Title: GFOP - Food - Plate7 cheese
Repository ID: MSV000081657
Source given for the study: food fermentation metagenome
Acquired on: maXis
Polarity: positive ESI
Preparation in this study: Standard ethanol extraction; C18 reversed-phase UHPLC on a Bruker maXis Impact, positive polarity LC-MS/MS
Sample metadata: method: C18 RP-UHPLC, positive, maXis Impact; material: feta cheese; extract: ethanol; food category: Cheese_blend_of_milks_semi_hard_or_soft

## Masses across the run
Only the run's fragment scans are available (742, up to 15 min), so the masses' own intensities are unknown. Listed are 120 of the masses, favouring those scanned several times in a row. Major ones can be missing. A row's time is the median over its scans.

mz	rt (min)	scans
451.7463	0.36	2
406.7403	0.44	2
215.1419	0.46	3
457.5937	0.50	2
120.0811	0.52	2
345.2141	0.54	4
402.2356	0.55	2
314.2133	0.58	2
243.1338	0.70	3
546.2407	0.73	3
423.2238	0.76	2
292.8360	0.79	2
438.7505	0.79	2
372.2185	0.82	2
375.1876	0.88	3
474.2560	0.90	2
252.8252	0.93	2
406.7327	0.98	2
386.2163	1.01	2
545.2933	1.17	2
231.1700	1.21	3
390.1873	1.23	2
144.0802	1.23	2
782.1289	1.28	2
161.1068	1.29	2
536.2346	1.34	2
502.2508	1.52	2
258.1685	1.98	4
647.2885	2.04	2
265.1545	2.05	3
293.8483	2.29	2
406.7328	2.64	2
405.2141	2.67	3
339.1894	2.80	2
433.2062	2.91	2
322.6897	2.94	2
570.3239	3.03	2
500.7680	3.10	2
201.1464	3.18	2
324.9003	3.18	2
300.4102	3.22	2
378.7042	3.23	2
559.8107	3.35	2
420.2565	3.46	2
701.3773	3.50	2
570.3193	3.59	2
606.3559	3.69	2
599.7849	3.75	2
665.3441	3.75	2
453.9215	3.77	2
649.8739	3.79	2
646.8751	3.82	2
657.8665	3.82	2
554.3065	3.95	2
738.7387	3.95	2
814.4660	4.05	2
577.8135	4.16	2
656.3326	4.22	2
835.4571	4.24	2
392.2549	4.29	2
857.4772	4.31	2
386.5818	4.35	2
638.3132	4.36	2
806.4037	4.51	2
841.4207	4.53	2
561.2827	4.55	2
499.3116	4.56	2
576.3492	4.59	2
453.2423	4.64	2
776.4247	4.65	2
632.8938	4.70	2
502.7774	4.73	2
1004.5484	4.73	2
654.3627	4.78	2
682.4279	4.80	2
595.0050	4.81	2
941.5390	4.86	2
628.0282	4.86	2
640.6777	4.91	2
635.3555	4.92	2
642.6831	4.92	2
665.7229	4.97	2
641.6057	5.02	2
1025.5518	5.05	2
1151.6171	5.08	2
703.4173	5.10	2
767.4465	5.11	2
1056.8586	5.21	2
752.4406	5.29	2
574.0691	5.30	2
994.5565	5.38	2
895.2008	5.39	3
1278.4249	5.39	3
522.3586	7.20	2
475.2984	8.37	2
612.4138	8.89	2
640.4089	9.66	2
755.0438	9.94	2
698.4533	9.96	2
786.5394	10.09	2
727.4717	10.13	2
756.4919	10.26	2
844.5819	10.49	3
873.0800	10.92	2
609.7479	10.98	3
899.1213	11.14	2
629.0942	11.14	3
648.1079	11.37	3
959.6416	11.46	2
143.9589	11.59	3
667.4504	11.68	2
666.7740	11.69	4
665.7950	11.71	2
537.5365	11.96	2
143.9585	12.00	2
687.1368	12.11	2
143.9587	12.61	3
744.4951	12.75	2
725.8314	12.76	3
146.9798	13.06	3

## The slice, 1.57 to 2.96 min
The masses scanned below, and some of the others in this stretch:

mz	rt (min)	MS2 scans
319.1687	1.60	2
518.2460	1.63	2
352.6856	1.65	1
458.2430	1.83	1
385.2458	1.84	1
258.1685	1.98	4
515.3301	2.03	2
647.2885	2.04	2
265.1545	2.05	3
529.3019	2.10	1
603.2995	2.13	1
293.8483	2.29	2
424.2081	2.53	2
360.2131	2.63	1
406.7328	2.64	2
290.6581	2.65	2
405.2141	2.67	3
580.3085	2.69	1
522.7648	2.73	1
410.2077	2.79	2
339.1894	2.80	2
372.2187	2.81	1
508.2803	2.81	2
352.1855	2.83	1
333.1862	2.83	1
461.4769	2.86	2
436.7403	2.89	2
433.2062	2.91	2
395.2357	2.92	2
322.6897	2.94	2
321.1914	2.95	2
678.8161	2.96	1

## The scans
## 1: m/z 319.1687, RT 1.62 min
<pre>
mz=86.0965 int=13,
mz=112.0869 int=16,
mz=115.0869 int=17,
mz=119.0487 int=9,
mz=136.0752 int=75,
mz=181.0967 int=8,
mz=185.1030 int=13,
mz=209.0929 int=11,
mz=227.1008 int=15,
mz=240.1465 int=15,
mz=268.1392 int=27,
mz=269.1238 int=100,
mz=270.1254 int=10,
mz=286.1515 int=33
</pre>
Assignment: Small ions: 115.0869 C5H11N2O+, 86.0965 C5H12N+.

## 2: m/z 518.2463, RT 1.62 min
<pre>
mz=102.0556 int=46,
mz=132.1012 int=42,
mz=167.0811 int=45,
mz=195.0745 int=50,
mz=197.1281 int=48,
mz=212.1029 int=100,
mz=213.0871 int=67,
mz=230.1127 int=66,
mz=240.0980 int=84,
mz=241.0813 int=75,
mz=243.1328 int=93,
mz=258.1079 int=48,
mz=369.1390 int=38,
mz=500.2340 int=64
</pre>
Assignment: C21H36N5O10+; most likely C21H35N5O10 as [M+H]+. No structure assigned. Estimated probability 0.99.
Annotated peaks:
  m/z 102.0556 C4H8NO2+
  m/z 132.1012 C6H14NO2+
  m/z 167.0811 C8H11N2O2+
  m/z 197.1281 C10H17N2O2+
  m/z 212.1029 C9H14N3O3+
  m/z 213.0871 C9H13N2O4+
  m/z 230.1127 C9H16N3O4+
  m/z 240.0980 C10H14N3O4+
  m/z 241.0813 C10H13N2O5+
  m/z 243.1328 C11H19N2O4+
  m/z 258.1079 C10H16N3O5+
  m/z 369.1390 C15H21N4O7+
  m/z 500.2340 C21H34N5O9+ (loss of H2O)

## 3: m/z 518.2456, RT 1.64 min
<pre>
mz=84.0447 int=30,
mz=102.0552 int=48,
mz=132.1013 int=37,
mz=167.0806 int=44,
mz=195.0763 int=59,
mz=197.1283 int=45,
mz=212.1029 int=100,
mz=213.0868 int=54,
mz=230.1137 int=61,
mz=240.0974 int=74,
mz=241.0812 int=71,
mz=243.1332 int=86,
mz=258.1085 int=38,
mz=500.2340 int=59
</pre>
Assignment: C21H36N5O10+; most likely C21H35N5O10 as [M+H]+. No structure assigned. Estimated probability 0.99.
Annotated peaks:
  m/z 84.0447 C4H6NO+
  m/z 102.0552 C4H8NO2+
  m/z 132.1013 C6H14NO2+
  m/z 167.0806 C8H11N2O2+
  m/z 195.0763 C9H11N2O3+
  m/z 197.1283 C10H17N2O2+
  m/z 212.1029 C9H14N3O3+
  m/z 213.0868 C9H13N2O4+
  m/z 230.1137 C9H16N3O4+
  m/z 240.0974 C10H14N3O4+
  m/z 241.0812 C10H13N2O5+
  m/z 243.1332 C11H19N2O4+
  m/z 258.1085 C10H16N3O5+
  m/z 500.2340 C21H34N5O9+ (loss of H2O)

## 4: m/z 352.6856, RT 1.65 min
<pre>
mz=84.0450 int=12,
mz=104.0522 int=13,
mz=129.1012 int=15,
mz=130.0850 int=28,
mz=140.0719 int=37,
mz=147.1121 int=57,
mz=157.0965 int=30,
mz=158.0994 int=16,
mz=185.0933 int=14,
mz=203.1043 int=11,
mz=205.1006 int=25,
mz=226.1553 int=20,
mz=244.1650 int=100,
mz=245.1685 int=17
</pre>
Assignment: Small ions: 147.1121 C6H15N2O2+, 84.0450 C4H6NO+.

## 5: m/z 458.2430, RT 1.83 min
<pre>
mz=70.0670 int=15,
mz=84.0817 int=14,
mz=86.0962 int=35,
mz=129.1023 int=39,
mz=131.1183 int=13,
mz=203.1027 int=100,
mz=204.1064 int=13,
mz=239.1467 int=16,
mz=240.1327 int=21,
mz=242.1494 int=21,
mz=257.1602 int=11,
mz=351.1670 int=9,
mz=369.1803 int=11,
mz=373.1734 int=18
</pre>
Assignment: Small ions: 131.1183 C6H15N2O+, 129.1023 C6H13N2O+, 86.0962 C5H12N+. Commonly read as 86.0962 (leucine or isoleucine immonium), though other structures fit.

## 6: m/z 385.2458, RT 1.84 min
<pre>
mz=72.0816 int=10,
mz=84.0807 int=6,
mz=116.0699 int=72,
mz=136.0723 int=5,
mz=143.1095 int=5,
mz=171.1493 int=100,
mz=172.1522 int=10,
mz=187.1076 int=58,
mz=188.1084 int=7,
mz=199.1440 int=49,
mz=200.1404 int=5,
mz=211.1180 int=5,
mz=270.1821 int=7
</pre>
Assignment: C18H33N4O5+; most likely C18H32N4O5 as [M+H]+. No structure assigned. Estimated probability 0.99. Class: Polypeptides.
Possible structures for C18H32N4O5 [M+H]+ (probability):
  0.22 CC(NC(=O)C(NC(=O)C(N)C(C)C)C(C)C)C(=O)N1CCCC1C(=O)O (in silico)
  0.78 none of these
Annotated peaks:
  m/z 84.0807 C5H10N+
  m/z 116.0699 C5H10NO2+
  m/z 171.1493 C9H19N2O+
  m/z 187.1076 C8H15N2O3+
  m/z 199.1440 C10H19N2O2+
  m/z 211.1180 C9H15N4O2+

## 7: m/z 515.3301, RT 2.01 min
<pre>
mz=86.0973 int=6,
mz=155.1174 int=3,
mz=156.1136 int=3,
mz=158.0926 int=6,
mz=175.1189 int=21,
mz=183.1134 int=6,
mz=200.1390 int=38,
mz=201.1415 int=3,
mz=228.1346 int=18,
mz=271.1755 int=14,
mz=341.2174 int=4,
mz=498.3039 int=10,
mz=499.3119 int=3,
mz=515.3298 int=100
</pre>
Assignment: C22H43N8O6+; most likely C22H42N8O6 as [M+H]+. No structure assigned. Estimated probability 0.98. Class: Polypeptides.
Annotated peaks:
  m/z 155.1174 C8H15N2O+
  m/z 156.1136 C7H14N3O+
  m/z 158.0926 C6H12N3O2+
  m/z 175.1189 C6H15N4O2+
  m/z 183.1134 C9H15N2O2+
  m/z 200.1390 C9H18N3O2+
  m/z 228.1346 C10H18N3O3+
  m/z 271.1755 C12H23N4O3+
  m/z 341.2174 C16H29N4O4+
  m/z 498.3039 C22H40N7O6+ (loss of NH3)
  m/z 515.3298 precursor

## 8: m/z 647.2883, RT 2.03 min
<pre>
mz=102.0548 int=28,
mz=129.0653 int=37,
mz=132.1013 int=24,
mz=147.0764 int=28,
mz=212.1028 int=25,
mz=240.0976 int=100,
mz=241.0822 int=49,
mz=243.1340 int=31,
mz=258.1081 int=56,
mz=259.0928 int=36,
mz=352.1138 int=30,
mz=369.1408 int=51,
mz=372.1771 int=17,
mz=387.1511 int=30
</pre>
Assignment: C26H43N6O13+; most likely C26H42N6O13 as [M+H]+. No structure assigned. Estimated probability 0.99.
Possible structures for C26H42N6O13 [M+H]+ (probability):
  0.11 CC(C)CC(NC(=O)C(CCC(=O)O)NC(=O)C(CCC(=O)O)NC(=O)C(CCC(N)=O)NC(=O)C(N)CCC(=O)O)C(=O)O (in silico)
  0.08 CCC(C)C(NC(=O)C(CCC(=O)O)NC(=O)C(CCC(=O)O)NC(=O)C(CCC(N)=O)NC(=O)C(N)CCC(=O)O)C(=O)O (in silico)
  0.81 none of these
Annotated peaks:
  m/z 102.0548 C4H8NO2+
  m/z 129.0653 C5H9N2O2+
  m/z 132.1013 C6H14NO2+
  m/z 147.0764 C5H11N2O3+
  m/z 212.1028 C9H14N3O3+
  m/z 240.0976 C10H14N3O4+
  m/z 258.1081 C10H16N3O5+
  m/z 352.1138 C15H18N3O7+
  m/z 369.1408 C15H21N4O7+

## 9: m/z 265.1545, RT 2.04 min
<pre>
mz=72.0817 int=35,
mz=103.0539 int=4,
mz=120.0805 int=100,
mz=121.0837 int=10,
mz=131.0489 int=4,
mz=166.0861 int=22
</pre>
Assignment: Ion formula C14H21N2O3+; adduct and structure open. Estimated probability 1.00. Class: Carboxylic acids and derivatives.
Annotated peaks:
  m/z 103.0539 C8H7+
  m/z 120.0805 C8H10N+
  m/z 131.0489 C9H7O+
  m/z 166.0861 C9H12NO2+ (loss of C5H9NO)

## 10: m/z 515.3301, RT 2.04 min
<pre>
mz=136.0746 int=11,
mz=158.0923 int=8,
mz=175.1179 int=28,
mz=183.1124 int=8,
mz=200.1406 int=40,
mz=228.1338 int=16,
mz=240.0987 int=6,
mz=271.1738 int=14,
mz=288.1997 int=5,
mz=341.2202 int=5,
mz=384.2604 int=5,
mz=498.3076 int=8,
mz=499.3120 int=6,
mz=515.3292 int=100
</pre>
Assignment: C22H43N8O6+; most likely C22H42N8O6 as [M+H]+. No structure assigned. Estimated probability 0.97. Class: Polypeptides.
Annotated peaks:
  m/z 136.0746 C8H10NO+
  m/z 158.0923 C6H12N3O2+
  m/z 175.1179 C6H15N4O2+
  m/z 183.1124 C9H15N2O2+
  m/z 228.1338 C10H18N3O3+
  m/z 271.1738 C10H21N7O2+•
  m/z 384.2604 C18H34N5O4+
  m/z 499.3120 C22H41N7O6+•
  m/z 515.3292 precursor

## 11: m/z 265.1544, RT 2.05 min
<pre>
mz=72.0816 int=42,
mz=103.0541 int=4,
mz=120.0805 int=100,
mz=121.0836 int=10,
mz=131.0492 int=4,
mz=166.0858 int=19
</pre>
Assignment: Ion formula C14H21N2O3+; adduct and structure open. Estimated probability 1.00. Class: Carboxylic acids and derivatives.
Annotated peaks:
  m/z 72.0816 C4H10N+
  m/z 103.0541 C8H7+
  m/z 120.0805 C8H10N+
  m/z 166.0858 C9H12NO2+ (loss of C5H9NO)

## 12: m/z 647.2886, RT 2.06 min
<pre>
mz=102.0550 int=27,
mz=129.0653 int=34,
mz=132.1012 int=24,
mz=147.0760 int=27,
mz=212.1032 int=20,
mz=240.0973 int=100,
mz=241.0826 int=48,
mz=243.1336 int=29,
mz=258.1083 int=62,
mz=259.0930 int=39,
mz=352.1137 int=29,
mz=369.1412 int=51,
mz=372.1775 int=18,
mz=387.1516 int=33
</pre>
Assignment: C26H43N6O13+; most likely C26H42N6O13 as [M+H]+. No structure assigned. Estimated probability 0.99.
Possible structures for C26H42N6O13 [M+H]+ (probability):
  0.11 CC(C)CC(NC(=O)C(CCC(=O)O)NC(=O)C(CCC(=O)O)NC(=O)C(CCC(N)=O)NC(=O)C(N)CCC(=O)O)C(=O)O (in silico)
  0.08 CCC(C)C(NC(=O)C(CCC(=O)O)NC(=O)C(CCC(=O)O)NC(=O)C(CCC(N)=O)NC(=O)C(N)CCC(=O)O)C(=O)O (in silico)
  0.81 none of these
Annotated peaks:
  m/z 102.0550 C4H8NO2+
  m/z 129.0653 C5H9N2O2+
  m/z 132.1012 C6H14NO2+
  m/z 147.0760 C5H11N2O3+
  m/z 212.1032 C9H14N3O3+
  m/z 240.0973 C10H14N3O4+
  m/z 258.1083 C10H16N3O5+
  m/z 352.1137 C15H18N3O7+

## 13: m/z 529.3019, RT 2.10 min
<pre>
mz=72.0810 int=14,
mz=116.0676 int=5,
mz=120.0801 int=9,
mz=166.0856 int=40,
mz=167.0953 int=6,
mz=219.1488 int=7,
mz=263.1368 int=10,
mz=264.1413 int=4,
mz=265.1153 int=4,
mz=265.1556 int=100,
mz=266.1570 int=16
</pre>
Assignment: Ion formula C28H41N4O6+; adduct and structure open. Estimated probability 0.99. Class: Carboxylic acids and derivatives.
Annotated peaks:
  m/z 72.0810 C4H10N+
  m/z 120.0801 C8H10N+
  m/z 166.0856 C9H12NO2+
  m/z 219.1488 C13H19N2O+
  m/z 263.1368 C14H19N2O3+
  m/z 265.1556 C14H21N2O3+

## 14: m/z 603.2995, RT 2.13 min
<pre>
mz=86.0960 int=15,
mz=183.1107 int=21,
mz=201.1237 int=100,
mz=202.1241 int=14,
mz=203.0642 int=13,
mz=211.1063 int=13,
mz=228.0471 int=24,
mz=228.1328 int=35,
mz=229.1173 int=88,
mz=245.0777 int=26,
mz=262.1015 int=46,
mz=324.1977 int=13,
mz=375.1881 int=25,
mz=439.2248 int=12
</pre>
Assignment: C25H43N6O11+; most likely C25H42N6O11 as [M+H]+. No structure assigned. Estimated probability 0.99.
Annotated peaks:
  m/z 86.0960 C5H12N+
  m/z 183.1107 C7H13N5O+•
  m/z 201.1237 C9H17N2O3+
  m/z 203.0642 C5H9N5O4+•
  m/z 211.1063 C10H15N2O3+
  m/z 228.1328 C10H18N3O3+
  m/z 229.1173 C10H17N2O4+

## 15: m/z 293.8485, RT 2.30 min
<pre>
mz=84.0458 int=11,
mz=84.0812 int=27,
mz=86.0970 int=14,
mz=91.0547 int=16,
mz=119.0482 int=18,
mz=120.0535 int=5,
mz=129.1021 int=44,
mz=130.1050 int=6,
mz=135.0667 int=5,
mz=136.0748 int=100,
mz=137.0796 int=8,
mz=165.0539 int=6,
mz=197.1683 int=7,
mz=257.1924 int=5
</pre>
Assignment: Small ions: 91.0547 C7H7+, 86.0970 C5H12N+, 84.0812 C5H10N+. Commonly read as 91.0547 (benzyl or tropylium), 84.0812 (lysine or pipecolate immonium), though other structures fit.

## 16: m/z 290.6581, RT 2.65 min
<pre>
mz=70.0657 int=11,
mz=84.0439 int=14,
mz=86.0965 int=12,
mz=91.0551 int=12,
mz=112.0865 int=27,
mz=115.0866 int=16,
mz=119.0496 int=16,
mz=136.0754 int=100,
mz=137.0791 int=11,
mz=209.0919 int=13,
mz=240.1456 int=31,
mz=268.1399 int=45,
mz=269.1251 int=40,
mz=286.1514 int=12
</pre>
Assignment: Small ions: 86.0965 C5H12N+, 84.0439 C4H6NO+, 70.0657 C4H8N+.

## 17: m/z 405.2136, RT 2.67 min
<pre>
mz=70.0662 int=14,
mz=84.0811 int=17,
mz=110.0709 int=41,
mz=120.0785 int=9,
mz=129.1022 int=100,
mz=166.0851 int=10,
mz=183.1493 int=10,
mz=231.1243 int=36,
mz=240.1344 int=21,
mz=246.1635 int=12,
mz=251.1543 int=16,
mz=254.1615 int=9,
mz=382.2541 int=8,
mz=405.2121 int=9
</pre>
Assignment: Small ions: 129.1022 C6H13N2O+, 110.0709 C5H8N3+, 84.0811 C5H10N+. Commonly read as 110.0709 (histidine immonium), 84.0811 (lysine or pipecolate immonium), though other structures fit.

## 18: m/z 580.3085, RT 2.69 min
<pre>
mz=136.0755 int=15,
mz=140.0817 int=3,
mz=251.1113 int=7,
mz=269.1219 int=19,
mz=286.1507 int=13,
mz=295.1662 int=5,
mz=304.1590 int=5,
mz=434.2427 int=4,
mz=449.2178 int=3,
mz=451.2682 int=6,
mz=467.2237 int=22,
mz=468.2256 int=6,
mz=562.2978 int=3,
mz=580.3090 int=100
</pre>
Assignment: C26H42N7O8+; most likely C26H41N7O8 as [M+H]+. No structure assigned. Estimated probability 0.99. Class: Polypeptides.
Possible structures for C26H41N7O8 [M+H]+ (probability):
  0.07 CC(C)CC(NC(=O)C(Cc1ccc(O)cc1)NC(=O)C(CCCNC(=N)N)NC(=O)C(N)CCC(=O)O)C(=O)O (in silico)
  0.06 CCC(C)C(NC(=O)C(Cc1ccc(O)cc1)NC(=O)C(CCCNC(=N)N)NC(=O)C(N)CCC(=O)O)C(=O)O (in silico)
  0.87 none of these
Annotated peaks:
  m/z 136.0755 C8H10NO+
  m/z 140.0817 C6H10N3O+
  m/z 251.1113 C10H19O7+
  m/z 269.1219 C10H21O8+
  m/z 467.2237 C20H31N6O7+
  m/z 562.2978 C26H40N7O7+ (loss of H2O)
  m/z 580.3090 precursor

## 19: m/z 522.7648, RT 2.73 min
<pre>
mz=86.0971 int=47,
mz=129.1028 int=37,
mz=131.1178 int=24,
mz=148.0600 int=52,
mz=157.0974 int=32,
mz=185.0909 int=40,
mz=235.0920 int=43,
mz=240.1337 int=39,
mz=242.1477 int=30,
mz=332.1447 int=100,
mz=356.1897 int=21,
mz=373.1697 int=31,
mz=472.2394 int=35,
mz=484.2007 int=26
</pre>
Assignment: Small ions: 131.1178 C6H15N2O+, 129.1028 C6H13N2O+, 86.0971 C5H12N+. Commonly read as 86.0971 (leucine or isoleucine immonium), though other structures fit.

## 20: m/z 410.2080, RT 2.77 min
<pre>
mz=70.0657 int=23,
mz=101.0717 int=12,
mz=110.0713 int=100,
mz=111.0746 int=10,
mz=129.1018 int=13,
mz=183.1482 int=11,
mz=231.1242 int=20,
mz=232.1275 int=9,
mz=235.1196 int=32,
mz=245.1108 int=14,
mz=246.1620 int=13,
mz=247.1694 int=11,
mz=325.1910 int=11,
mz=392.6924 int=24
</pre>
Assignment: Small ions: 70.0657 C4H8N+. Commonly read as 70.0657 (proline immonium), though other structures fit.

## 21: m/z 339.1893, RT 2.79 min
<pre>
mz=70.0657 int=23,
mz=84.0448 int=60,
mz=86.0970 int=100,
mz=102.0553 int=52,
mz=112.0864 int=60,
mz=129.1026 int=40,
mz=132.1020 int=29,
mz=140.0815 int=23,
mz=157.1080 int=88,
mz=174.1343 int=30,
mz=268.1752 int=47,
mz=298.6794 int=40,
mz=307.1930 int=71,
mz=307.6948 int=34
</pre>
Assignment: Small ions: 132.1020 C6H14NO2+, 129.1026 C6H13N2O+, 112.0864 C5H10N3+, 102.0553 C4H8NO2+, 86.0970 C5H12N+, 84.0448 C4H6NO+, 70.0657 C4H8N+. Commonly read as 86.0970 (leucine or isoleucine immonium), 84.0448 (glutamate or glutamine fragment), 70.0657 (proline immonium), though other structures fit.

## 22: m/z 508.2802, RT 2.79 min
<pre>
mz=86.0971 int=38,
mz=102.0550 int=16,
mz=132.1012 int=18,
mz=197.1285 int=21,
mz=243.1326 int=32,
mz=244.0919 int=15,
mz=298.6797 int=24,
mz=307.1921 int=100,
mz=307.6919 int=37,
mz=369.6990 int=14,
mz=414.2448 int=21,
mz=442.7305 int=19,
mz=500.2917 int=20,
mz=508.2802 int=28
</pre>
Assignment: Small ions: 102.0550 C4H8NO2+, 86.0971 C5H12N+. Commonly read as 86.0971 (leucine or isoleucine immonium), though other structures fit.

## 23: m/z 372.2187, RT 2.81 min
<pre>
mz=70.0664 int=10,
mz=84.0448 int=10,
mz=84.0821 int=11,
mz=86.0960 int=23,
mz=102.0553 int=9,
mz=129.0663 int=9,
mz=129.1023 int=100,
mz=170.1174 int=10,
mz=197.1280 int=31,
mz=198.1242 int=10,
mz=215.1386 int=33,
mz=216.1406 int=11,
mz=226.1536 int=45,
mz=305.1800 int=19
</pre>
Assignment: Small ions: 170.1174 C9H16NO2+, 129.1023 C6H13N2O+, 102.0553 C4H8NO2+, 86.0960 C5H12N+, 84.0448 C4H6NO+. Commonly read as 86.0960 (leucine or isoleucine immonium), though other structures fit.

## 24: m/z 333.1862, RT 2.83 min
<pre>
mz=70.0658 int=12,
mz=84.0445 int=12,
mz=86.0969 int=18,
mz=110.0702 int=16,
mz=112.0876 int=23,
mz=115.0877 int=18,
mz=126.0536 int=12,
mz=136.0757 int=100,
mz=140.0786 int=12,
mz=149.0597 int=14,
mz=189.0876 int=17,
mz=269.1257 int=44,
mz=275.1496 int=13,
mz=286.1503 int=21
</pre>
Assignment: Small ions: 110.0702 C5H8N3+, 86.0969 C5H12N+, 84.0445 C4H6NO+, 70.0658 C4H8N+. Commonly read as 110.0702 (histidine immonium), 86.0969 (leucine or isoleucine immonium), though other structures fit.

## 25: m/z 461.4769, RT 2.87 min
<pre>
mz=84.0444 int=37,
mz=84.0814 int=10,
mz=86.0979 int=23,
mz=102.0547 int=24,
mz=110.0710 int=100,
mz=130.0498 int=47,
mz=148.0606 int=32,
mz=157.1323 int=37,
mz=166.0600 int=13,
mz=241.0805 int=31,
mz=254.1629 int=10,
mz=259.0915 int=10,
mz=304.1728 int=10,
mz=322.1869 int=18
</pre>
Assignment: Small ions: 130.0498 C5H8NO3+, 102.0547 C4H8NO2+, 84.0814 C5H10N+, 84.0444 C4H6NO+. Commonly read as 84.0444 (glutamate or glutamine fragment), though other structures fit.

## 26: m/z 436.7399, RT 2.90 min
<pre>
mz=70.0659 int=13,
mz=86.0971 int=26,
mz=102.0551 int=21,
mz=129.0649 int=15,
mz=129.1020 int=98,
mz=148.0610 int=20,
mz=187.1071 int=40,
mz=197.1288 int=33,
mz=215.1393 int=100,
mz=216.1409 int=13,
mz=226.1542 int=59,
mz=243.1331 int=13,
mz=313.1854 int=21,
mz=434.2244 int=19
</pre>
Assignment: Small ions: 129.0649 C5H9N2O2+, 102.0551 C4H8NO2+, 86.0971 C5H12N+, 70.0659 C4H8N+. Commonly read as 86.0971 (leucine or isoleucine immonium), though other structures fit.

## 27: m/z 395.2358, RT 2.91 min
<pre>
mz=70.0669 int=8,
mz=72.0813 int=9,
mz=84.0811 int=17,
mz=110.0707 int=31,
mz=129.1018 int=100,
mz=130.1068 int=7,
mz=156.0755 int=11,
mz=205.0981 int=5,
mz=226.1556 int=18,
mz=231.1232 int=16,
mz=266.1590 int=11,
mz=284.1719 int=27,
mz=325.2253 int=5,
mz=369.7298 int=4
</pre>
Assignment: Small ions: 156.0755 C6H10N3O2+, 110.0707 C5H8N3+, 84.0811 C5H10N+, 72.0813 C4H10N+. Commonly read as 110.0707 (histidine immonium), 84.0811 (lysine or pipecolate immonium), though other structures fit.

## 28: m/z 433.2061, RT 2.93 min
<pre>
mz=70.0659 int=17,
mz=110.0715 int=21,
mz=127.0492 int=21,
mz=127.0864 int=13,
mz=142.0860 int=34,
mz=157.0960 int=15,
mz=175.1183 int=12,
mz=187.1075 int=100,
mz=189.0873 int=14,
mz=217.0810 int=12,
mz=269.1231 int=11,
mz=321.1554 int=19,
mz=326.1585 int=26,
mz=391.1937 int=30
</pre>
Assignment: Precursor loses C2H2O to 391.1937. Small ions: 127.0492 C5H7N2O2+, 70.0659 C4H8N+. Commonly read as 70.0659 (proline immonium), though other structures fit.

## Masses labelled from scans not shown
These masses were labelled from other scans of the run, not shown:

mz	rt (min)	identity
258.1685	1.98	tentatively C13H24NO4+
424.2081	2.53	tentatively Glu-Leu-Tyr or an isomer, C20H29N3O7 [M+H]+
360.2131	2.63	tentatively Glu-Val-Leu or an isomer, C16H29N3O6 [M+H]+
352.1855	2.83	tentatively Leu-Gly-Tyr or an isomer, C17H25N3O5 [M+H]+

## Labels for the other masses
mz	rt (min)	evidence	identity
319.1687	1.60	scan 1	unlabelled
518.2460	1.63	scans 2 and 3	probably C21H35N5O10 [M+H]+
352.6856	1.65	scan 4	unlabelled
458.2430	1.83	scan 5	unlabelled
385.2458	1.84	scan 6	probably C18H32N4O5 [M+H]+
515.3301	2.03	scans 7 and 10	probably C22H42N8O6 [M+H]+
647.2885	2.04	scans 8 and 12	probably C26H42N6O13 [M+H]+
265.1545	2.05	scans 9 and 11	C14H21N2O3+
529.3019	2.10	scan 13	C28H41N4O6+
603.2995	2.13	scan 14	probably C25H42N6O11 [M+H]+
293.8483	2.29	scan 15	unlabelled
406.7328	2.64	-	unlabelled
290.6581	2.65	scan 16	unlabelled
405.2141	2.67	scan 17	unlabelled
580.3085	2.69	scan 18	probably C26H41N7O8 [M+H]+
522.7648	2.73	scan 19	unlabelled
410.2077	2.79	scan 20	unlabelled
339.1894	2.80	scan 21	unlabelled
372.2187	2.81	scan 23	unlabelled
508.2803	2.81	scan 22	unlabelled
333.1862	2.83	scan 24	unlabelled
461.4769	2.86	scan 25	unlabelled
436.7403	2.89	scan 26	unlabelled
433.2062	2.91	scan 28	unlabelled
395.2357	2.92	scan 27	unlabelled
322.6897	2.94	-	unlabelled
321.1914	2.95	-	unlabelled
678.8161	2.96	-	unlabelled